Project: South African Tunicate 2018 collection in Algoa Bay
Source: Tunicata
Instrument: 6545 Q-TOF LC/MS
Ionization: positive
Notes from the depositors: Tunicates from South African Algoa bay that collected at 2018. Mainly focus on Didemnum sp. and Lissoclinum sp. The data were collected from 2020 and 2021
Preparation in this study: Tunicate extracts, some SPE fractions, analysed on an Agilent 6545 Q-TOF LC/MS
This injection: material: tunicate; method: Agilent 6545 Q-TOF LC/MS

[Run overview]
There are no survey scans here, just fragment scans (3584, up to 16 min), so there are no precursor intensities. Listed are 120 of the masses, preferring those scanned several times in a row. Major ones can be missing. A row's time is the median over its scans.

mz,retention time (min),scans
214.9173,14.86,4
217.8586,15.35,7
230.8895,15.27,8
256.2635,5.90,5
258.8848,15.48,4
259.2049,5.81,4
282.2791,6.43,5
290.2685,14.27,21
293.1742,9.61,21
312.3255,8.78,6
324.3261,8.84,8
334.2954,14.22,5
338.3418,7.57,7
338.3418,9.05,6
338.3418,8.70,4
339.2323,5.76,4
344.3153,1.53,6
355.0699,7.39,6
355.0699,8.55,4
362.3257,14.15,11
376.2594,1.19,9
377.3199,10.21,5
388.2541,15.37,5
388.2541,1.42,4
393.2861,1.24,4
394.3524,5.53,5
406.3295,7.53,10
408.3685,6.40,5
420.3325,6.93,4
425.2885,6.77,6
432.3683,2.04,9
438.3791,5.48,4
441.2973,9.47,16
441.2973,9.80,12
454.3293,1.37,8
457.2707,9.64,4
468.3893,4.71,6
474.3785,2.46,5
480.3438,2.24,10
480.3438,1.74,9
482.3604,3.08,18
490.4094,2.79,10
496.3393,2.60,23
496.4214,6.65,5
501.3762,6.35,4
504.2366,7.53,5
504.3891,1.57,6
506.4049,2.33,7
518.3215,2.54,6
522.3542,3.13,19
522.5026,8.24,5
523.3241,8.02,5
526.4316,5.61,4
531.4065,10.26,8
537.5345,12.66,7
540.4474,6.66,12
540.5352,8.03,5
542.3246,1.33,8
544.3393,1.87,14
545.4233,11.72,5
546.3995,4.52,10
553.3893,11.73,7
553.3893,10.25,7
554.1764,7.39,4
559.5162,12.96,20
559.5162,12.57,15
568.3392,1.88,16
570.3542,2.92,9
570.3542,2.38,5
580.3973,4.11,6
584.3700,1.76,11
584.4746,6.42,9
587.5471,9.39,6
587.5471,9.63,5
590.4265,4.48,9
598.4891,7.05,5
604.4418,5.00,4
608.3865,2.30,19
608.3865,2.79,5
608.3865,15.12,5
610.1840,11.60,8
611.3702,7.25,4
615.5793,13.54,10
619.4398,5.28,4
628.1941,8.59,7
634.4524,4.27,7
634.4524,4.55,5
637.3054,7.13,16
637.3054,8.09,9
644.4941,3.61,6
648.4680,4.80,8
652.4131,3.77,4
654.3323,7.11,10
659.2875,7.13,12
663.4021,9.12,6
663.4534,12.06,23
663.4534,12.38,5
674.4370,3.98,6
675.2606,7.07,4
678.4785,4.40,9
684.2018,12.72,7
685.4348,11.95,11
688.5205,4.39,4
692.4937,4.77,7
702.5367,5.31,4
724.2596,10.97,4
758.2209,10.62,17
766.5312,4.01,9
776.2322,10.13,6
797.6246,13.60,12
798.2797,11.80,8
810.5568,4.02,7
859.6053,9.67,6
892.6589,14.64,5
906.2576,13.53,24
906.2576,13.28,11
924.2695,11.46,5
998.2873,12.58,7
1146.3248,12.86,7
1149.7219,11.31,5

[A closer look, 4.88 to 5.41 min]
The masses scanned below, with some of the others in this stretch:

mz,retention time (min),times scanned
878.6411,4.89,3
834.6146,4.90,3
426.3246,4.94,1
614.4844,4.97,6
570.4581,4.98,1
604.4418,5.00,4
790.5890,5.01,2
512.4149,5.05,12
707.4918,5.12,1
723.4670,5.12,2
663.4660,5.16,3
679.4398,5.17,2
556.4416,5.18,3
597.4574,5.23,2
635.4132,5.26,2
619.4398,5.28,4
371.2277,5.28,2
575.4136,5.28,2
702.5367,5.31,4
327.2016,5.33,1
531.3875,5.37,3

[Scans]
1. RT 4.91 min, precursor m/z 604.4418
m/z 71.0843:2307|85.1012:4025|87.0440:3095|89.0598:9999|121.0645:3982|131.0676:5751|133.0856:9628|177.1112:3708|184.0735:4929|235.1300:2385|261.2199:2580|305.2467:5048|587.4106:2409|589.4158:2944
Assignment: Low-mass fragments fit 89.0598 C4H9O2+, 87.0440 C4H7O2+, 85.1012 C6H13+. Often a marker: 89.0598 (polyethylene glycol unit); isomers are possible.

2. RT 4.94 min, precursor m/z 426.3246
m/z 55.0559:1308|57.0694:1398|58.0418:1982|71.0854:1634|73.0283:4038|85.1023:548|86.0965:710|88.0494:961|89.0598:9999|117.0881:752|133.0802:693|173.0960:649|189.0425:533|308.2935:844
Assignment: Low-mass fragments fit 89.0598 C4H9O2+, 86.0965 C5H12N+, 73.0283 C3H5O2+, 71.0854 C5H11+, 57.0694 C4H9+. Often a marker: 89.0598 (polyethylene glycol unit); isomers are possible.

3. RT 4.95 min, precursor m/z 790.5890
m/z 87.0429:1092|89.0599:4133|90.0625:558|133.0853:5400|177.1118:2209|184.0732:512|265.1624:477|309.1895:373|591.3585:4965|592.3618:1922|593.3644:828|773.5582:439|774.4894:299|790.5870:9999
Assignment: Ion C39H84NO14+, likely [M+NH4]+ of C39H80O14; structure open. A better scan would help confirm this.
Peak assignments:
  89.0599 = C4H9O2+
  133.0853 = C6H13O3+
  177.1118 = C8H17O4+
  309.1895 = C14H29O7+
  591.3585 = C26H55O14+
  773.5582 = C39H81O14+ (loss of NH3)
  790.5870 = precursor
Chance of each structure for C39H80O14 [M+NH4]+:
  22% CCCCCCCCCCCCCOCCOCCOCCOCCOCCOCCOCCOCCOCCOCCOCCOCCOCCO
  3% CCCCCCCCCCCC(C)OCCOCCOCCOCCOCCOCCOCCOCCOCCOCCOCCOCCOCCO (in silico)
  3% CC(C)CCCCCCCCCCOCCOCCOCCOCCOCCOCCOCCOCCOCCOCCOCCOCCOCCO
  72% not listed

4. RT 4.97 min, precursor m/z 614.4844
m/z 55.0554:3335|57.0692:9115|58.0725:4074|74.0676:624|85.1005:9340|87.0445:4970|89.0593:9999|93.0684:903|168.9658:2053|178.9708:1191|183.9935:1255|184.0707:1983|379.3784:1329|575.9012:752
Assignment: Ion C31H68NO10+, likely [M+NH4]+ of C31H64O10; structure open.
Peak assignments:
  57.0692 = C4H9+
  85.1005 = C6H13+
  87.0445 = C4H7O2+
  89.0593 = C4H9O2+
Chance of each structure for C31H64O10 [M+NH4]+:
  46% CCCCCCCCCCCCCOCCOCCOCCOCCOCCOCCOCCOCCOCCO
  54% not listed

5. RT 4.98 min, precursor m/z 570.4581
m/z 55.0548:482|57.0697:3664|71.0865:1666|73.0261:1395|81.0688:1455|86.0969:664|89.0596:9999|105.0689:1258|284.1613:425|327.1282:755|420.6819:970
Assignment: Ion C29H64NO9+, likely [M+NH4]+ of C29H60O9; structure open.
Peak assignments:
  55.0548 = C4H7+
  57.0697 = C4H9+
  89.0596 = C4H9O2+
  105.0689 = C8H9+
Chance of each structure for C29H60O9 [M+NH4]+:
  11% CCCCCCCCCCCCCOCCOCCOCCOCCOCCOCCOCCOCCO
  6% CCCCCCCOCCOCCOCCOCCOCCOCCOCCOCCOCCCCCC
  83% not listed

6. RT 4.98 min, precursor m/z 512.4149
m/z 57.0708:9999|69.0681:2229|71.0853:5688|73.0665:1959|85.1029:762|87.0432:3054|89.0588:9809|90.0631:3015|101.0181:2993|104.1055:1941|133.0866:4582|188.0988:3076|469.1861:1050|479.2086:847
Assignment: Ion C26H58NO8+, likely [M+NH4]+ of C26H54O8; structure open. A better scan would help confirm this.
Peak assignments:
  57.0708 = C4H9+
  71.0853 = C5H11+
  87.0432 = C4H7O2+
  89.0588 = C4H9O2+
  133.0866 = C6H13O3+
Chance of each structure for C26H54O8 [M+NH4]+:
  35% Dodecylheptaglycol, CCCCCCCCCCCCOCCOCCOCCOCCOCCOCCOCCO
  65% not listed

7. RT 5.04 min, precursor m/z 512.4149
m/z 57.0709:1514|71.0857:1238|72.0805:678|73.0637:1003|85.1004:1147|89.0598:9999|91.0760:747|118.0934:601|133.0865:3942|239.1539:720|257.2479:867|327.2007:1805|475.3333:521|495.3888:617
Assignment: Composition C26H58NO8+; not identified further.
Peak assignments:
  71.0857 = C5H11+
  85.1004 = C6H13+
  89.0598 = C4H9O2+
  91.0760 = C4H11O2+
  133.0865 = C6H13O3+
  257.2479 = C16H33O2+
  327.2007 = C14H31O8+
  495.3888 = C26H55O8+ (loss of NH3)

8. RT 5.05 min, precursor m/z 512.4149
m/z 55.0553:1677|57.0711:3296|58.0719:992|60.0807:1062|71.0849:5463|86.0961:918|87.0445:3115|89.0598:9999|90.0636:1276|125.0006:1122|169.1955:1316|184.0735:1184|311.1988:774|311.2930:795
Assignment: Ion C26H58NO8+, likely [M+NH4]+ of C26H54O8; structure open.
Peak assignments:
  71.0849 = C5H11+
  87.0445 = C4H7O2+
  89.0598 = C4H9O2+
  169.1955 = C12H25+
Chance of each structure for C26H54O8 [M+NH4]+:
  46% Dodecylheptaglycol, CCCCCCCCCCCCOCCOCCOCCOCCOCCOCCOCCO
  54% not listed

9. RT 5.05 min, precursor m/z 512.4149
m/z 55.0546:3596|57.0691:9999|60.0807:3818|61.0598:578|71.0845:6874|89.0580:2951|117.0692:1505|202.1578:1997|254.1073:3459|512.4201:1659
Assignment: Ion formula probably C26H58NO8+.
Peak assignments:
  55.0546 = C4H7+
  57.0691 = C4H9+
  117.0692 = C9H9+
  202.1578 = C14H20N+
  512.4201 = precursor

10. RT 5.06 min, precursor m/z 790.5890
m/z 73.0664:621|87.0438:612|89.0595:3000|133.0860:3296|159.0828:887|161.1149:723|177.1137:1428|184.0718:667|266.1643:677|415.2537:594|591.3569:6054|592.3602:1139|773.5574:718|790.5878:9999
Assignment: Ion formula probably C39H84NO14+.
Peak assignments:
  87.0438 = C4H7O2+
  89.0595 = C4H9O2+
  133.0860 = C6H13O3+
  415.2537 = C18H39O10+
  591.3569 = C26H55O14+
  773.5574 = C39H81O14+ (loss of NH3)
  790.5878 = precursor

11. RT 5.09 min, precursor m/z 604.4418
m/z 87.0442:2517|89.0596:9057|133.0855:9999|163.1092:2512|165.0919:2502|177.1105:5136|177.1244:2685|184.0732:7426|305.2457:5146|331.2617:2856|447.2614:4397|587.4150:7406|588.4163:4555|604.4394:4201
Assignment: Precursor loses NH3 to 587.4150. Low-mass fragments fit 89.0596 C4H9O2+, 87.0442 C4H7O2+. Often a marker: 89.0596 (polyethylene glycol unit); isomers are possible.

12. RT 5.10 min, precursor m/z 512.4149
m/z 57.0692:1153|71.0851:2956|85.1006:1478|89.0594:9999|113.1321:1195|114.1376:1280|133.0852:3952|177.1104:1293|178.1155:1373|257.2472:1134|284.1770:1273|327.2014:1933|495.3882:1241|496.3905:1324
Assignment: Ion C26H58NO8+, likely [M+NH4]+ of C26H54O8; structure open.
Peak assignments:
  57.0692 = C4H9+
  71.0851 = C5H11+
  85.1006 = C6H13+
  89.0594 = C4H9O2+
  113.1321 = C8H17+
  133.0852 = C6H13O3+
  257.2472 = C16H33O2+
  327.2014 = C14H31O8+
  495.3882 = C26H55O8+ (loss of NH3)
Chance of each structure for C26H54O8 [M+NH4]+:
  38% Dodecylheptaglycol, CCCCCCCCCCCCOCCOCCOCCOCCOCCOCCOCCO
  62% not listed

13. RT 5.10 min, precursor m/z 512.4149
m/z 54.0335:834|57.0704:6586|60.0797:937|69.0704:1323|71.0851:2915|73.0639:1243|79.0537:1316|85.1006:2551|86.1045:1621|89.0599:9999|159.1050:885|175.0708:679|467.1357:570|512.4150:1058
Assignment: [M+NH4]+ of C26H54O8; a weak lead is Dodecylheptaglycol, CCCCCCCCCCCCOCCOCCOCCOCCOCCOCCOCCO or something close to it.
Peak assignments:
  57.0704 = C4H9+
  69.0704 = C5H9+
  71.0851 = C5H11+
  73.0639 = C4H9O+
  79.0537 = C6H7+
  85.1006 = C6H13+
  89.0599 = C4H9O2+
  512.4150 = precursor

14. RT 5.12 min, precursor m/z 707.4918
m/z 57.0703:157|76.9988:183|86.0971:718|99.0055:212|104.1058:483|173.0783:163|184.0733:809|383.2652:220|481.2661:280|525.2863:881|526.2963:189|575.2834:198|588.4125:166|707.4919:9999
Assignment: Low-mass fragments fit 86.0971 C5H12N+, 57.0703 C4H9+.

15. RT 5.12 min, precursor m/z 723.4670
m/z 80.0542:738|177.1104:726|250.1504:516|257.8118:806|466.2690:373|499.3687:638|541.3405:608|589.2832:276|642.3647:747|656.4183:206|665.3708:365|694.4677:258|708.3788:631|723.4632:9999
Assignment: Ion formula probably C35H72KO12+. This ion alone may not settle the call.

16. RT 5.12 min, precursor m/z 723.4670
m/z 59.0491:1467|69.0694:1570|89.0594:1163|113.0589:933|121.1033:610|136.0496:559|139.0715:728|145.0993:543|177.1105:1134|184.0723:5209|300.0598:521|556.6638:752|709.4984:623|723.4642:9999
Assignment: Low-mass fragments fit 89.0594 C4H9O2+, 69.0694 C5H9+, 59.0491 C3H7O+. Often a marker: 89.0594 (polyethylene glycol unit); isomers are possible.

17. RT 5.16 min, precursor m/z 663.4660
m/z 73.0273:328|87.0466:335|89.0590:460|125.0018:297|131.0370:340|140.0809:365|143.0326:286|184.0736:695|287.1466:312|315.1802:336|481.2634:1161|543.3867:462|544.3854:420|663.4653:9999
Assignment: Low-mass fragments fit 140.0809 C6H10N3O+, 89.0590 C4H9O2+. Often a marker: 89.0590 (polyethylene glycol unit); isomers are possible.

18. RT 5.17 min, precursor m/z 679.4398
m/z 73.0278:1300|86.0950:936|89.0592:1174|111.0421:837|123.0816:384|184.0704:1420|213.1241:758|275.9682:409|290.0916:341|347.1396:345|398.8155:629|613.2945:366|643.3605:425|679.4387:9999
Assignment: Low-mass fragments fit 89.0592 C4H9O2+, 73.0278 C3H5O2+. Often a marker: 89.0592 (polyethylene glycol unit); isomers are possible.

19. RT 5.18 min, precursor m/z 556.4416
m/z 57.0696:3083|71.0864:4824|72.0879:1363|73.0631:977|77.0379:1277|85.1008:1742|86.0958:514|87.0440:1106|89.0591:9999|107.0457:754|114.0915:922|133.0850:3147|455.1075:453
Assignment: Likely Octaethylene glycol monododecyl ether, CCCCCCCCCCCCOCCOCCOCCOCCOCCOCCOCCOCCO or a close isomer (C28H58O9, [M+NH4]+).
Peak assignments:
  57.0696 = C4H9+
  71.0864 = C5H11+
  77.0379 = C6H5+
  85.1008 = C6H13+
  87.0440 = C4H7O2+
  89.0591 = C4H9O2+
  133.0850 = C6H13O3+

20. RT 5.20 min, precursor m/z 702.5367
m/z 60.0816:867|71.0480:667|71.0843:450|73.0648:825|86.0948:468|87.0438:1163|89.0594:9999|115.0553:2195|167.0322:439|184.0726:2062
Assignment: Ion C35H76NO12+, likely [M+NH4]+ of C35H72O12; structure open.
Peak assignments:
  73.0648 = C4H9O+
  87.0438 = C4H7O2+
  89.0594 = C4H9O2+

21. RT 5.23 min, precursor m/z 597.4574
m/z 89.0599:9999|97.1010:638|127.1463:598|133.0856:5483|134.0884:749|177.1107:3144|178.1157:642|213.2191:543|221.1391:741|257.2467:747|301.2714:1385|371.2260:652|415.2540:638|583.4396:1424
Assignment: Ion C31H65O10+, likely [M+H]+ of C31H64O10; structure open.
Peak assignments:
  89.0599 = C4H9O2+
  97.1010 = C7H13+
  133.0856 = C6H13O3+
  221.1391 = C10H21O5+
  257.2467 = C16H33O2+
  371.2260 = C16H35O9+
  415.2540 = C18H39O10+
  583.4396 = C30H63O10+ (loss of CH2)
Chance of each structure for C31H64O10 [M+H]+:
  15% CCCCCCCCCCCCCOCCOCCOCCOCCOCCOCCOCCOCCOCCO
  85% not listed

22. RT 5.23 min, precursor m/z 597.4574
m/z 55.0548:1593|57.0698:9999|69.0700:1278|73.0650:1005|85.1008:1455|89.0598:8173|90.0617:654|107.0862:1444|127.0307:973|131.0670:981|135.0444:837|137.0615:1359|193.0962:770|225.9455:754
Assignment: Likely CCCCCCCCCCCCCOCCOCCOCCOCCOCCOCCOCCOCCOCCO or a close isomer (C31H64O10, [M+H]+).
Peak assignments:
  55.0548 = C4H7+
  57.0698 = C4H9+
  69.0700 = C5H9+
  73.0650 = C4H9O+
  85.1008 = C6H13+
  89.0598 = C4H9O2+
  107.0862 = C8H11+
  135.0444 = C8H7O2+

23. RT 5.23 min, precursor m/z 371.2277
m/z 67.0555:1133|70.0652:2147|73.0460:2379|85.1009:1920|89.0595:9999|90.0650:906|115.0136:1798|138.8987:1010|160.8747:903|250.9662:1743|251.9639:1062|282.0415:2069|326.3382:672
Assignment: Low-mass fragments fit 89.0595 C4H9O2+, 85.1009 C6H13+, 70.0652 C4H8N+. Often a marker: 89.0595 (polyethylene glycol unit), 70.0652 (proline immonium); isomers are possible.

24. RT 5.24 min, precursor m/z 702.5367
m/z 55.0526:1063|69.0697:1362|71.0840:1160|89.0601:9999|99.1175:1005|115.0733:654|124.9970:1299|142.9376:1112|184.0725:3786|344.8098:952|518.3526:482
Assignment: Low-mass fragments fit 99.1175 C7H15+, 89.0601 C4H9O2+, 69.0697 C5H9+. Often a marker: 89.0601 (polyethylene glycol unit); isomers are possible.

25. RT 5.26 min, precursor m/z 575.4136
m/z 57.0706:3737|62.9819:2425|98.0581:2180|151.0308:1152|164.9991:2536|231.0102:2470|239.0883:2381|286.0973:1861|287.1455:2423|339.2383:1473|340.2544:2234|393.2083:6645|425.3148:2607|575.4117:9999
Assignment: Ion formula probably C29H60NaO9+. This ion alone may not settle the call.

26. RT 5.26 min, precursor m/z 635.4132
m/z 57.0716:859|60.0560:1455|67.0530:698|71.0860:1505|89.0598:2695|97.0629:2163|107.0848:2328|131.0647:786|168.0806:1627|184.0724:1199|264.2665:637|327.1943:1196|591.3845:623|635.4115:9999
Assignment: Comes out with scan 22, and the two masses fit one molecule, C31H64O10, as [M+H]+ there and [M+K]+ here. Going by this scan only: Low-mass fragments fit 107.0848 C8H11+, 89.0598 C4H9O2+, 71.0860 C5H11+. Often a marker: 89.0598 (polyethylene glycol unit); isomers are possible.

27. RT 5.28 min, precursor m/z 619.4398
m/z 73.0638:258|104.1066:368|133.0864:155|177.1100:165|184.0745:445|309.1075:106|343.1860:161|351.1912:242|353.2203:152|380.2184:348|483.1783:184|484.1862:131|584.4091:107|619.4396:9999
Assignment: Comes out with scan 22, and together they fit one molecule, C31H64O10, as [M+H]+ there and [M+Na]+ here. From this scan alone: Low-mass fragments fit 133.0864 C6H13O3+, 104.1066 C5H14NO+. Often a marker: 133.0864 (polyethylene glycol unit), 104.1066 (choline); isomers are possible.

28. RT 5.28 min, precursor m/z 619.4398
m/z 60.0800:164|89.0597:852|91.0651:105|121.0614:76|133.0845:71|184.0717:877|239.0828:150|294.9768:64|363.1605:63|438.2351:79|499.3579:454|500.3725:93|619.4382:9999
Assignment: Elutes with scan 22, and together they fit one molecule, C31H64O10, as [M+H]+ there and [M+Na]+ here. Going by this scan only: Low-mass fragments fit 89.0597 C4H9O2+, 60.0800 C3H10N+. Often a marker: 89.0597 (polyethylene glycol unit); isomers are possible.

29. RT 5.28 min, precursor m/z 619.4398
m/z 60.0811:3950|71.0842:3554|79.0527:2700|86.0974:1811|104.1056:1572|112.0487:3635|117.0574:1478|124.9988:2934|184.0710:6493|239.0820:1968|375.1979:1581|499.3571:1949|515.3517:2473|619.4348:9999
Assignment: Elutes with scan 22, and together they fit one molecule, C31H64O10, as [M+H]+ there and [M+Na]+ here. From this scan alone: Low-mass fragments fit 60.0811 C3H10N+.

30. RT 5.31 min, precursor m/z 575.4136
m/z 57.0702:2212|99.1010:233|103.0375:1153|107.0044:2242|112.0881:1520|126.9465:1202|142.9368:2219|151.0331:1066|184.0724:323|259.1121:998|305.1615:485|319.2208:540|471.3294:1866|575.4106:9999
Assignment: Ion formula probably C29H60NaO9+. This ion alone may not settle the call.

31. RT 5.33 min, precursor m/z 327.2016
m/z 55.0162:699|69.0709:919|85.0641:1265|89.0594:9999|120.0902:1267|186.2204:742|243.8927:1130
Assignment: C14H30O8, seen as [M+H]+; assigned to heptaethylene glycol, OCCOCCOCCOCCOCCOCCOCCO.
Peak assignments:
  85.0641 = C5H9O+
  89.0594 = C4H9O2+ (*CCOCCO)
Chance of each structure for C14H30O8 [M+H]+:
  100% heptaethylene glycol, OCCOCCOCCOCCOCCOCCOCCO
  0% not listed

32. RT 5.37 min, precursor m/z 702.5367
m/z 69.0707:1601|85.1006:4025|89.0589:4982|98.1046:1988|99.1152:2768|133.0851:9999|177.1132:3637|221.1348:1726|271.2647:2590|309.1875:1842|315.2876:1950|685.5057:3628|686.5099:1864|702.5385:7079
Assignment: Ion C35H76NO12+, likely [M+NH4]+ of C35H72O12; structure open. Likely class: Organooxygen compounds.
Peak assignments:
  69.0707 = C5H9+
  85.1006 = C6H13+
  89.0589 = C4H9O2+
  133.0851 = C6H13O3+
  315.2876 = C19H39O3+
  685.5057 = C35H73O12+ (loss of NH3)
  702.5385 = precursor
Chance of each structure for C35H72O12 [M+NH4]+:
  45% CCCCCCCCCCCCCOCCOCCOCCOCCOCCOCCOCCOCCOCCOCCOCCO
  4% CC(C)CCCCCCCCCCOCCOCCOCCOCCOCCOCCOCCOCCOCCOCCOCCO
  3% CCCCCCCCOCCOCCOCCOCCOCCOCCOCCOCCOCCOCCOCCOCCCCC
  3% CCCCCCCOCCOCCOCCOCCOCCOCCOCCOCCOCCOCCOCCOCCCCCC
  45% not listed

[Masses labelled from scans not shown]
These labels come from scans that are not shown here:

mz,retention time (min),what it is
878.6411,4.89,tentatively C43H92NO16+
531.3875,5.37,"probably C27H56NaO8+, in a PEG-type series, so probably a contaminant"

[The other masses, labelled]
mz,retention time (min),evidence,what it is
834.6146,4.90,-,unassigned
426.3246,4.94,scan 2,unassigned
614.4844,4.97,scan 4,probably C31H64O10 [M+NH4]+
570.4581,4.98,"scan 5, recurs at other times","probably C29H60O9 [M+NH4]+ (perhaps background, or a peak's tail)"
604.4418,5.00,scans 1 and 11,unassigned
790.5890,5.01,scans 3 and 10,probably C39H80O14 [M+NH4]+
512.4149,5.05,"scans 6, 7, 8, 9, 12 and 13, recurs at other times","tentatively Dodecylheptaglycol or an isomer, C26H54O8 [M+NH4]+, usually a lab contaminant (perhaps background, or a peak's tail)"
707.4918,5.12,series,"likely an ethoxylated polymer, in a series 44.026 Da apart in neutral mass"
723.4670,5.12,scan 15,tentatively C35H72KO12+
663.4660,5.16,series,"likely an ethoxylated polymer, in a series 44.026 Da apart in neutral mass"
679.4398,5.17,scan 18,unassigned
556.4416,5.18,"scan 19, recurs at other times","likely Octaethylene glycol monododecyl ether or an isomer, C28H58O9 [M+NH4]+, usually a lab contaminant (perhaps background, or a peak's tail)"
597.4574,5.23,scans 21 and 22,"likely CCCCCCCCCCCCCOCCOCCOCCOCCOCCOCCOCCOCCOCCO or an isomer, C31H64O10 [M+H]+, usually a lab contaminant"
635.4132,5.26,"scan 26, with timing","probably [M+K]+ of the molecule that gives 597.4574 (likely CCCCCCCCCCCCCOCCOCCOCCOCCOCCOCCOCCOCCOCCO or an isomer), usually a lab contaminant"
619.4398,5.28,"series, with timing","probably [M+Na]+ of the molecule that gives 597.4574 (likely CCCCCCCCCCCCCOCCOCCOCCOCCOCCOCCOCCOCCOCCO or an isomer), usually a lab contaminant"
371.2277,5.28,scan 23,unassigned
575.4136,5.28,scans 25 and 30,"tentatively C29H60NaO9+, in a PEG-type series, so probably a contaminant"
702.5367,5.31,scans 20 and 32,probably C35H72O12 [M+NH4]+
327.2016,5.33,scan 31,"heptaethylene glycol, C14H30O8 [M+H]+, usually a lab contaminant"

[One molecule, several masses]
- At 5.23 min, 3 masses probably come from one molecule, likely CCCCCCCCCCCCCOCCOCCOCCOCCOCCOCCOCCOCCOCCO or an isomer (C31H64O10), usually a lab contaminant: 597.4574 [M+H]+, 619.4398 [M+Na]+ and 635.4132 [M+K]+.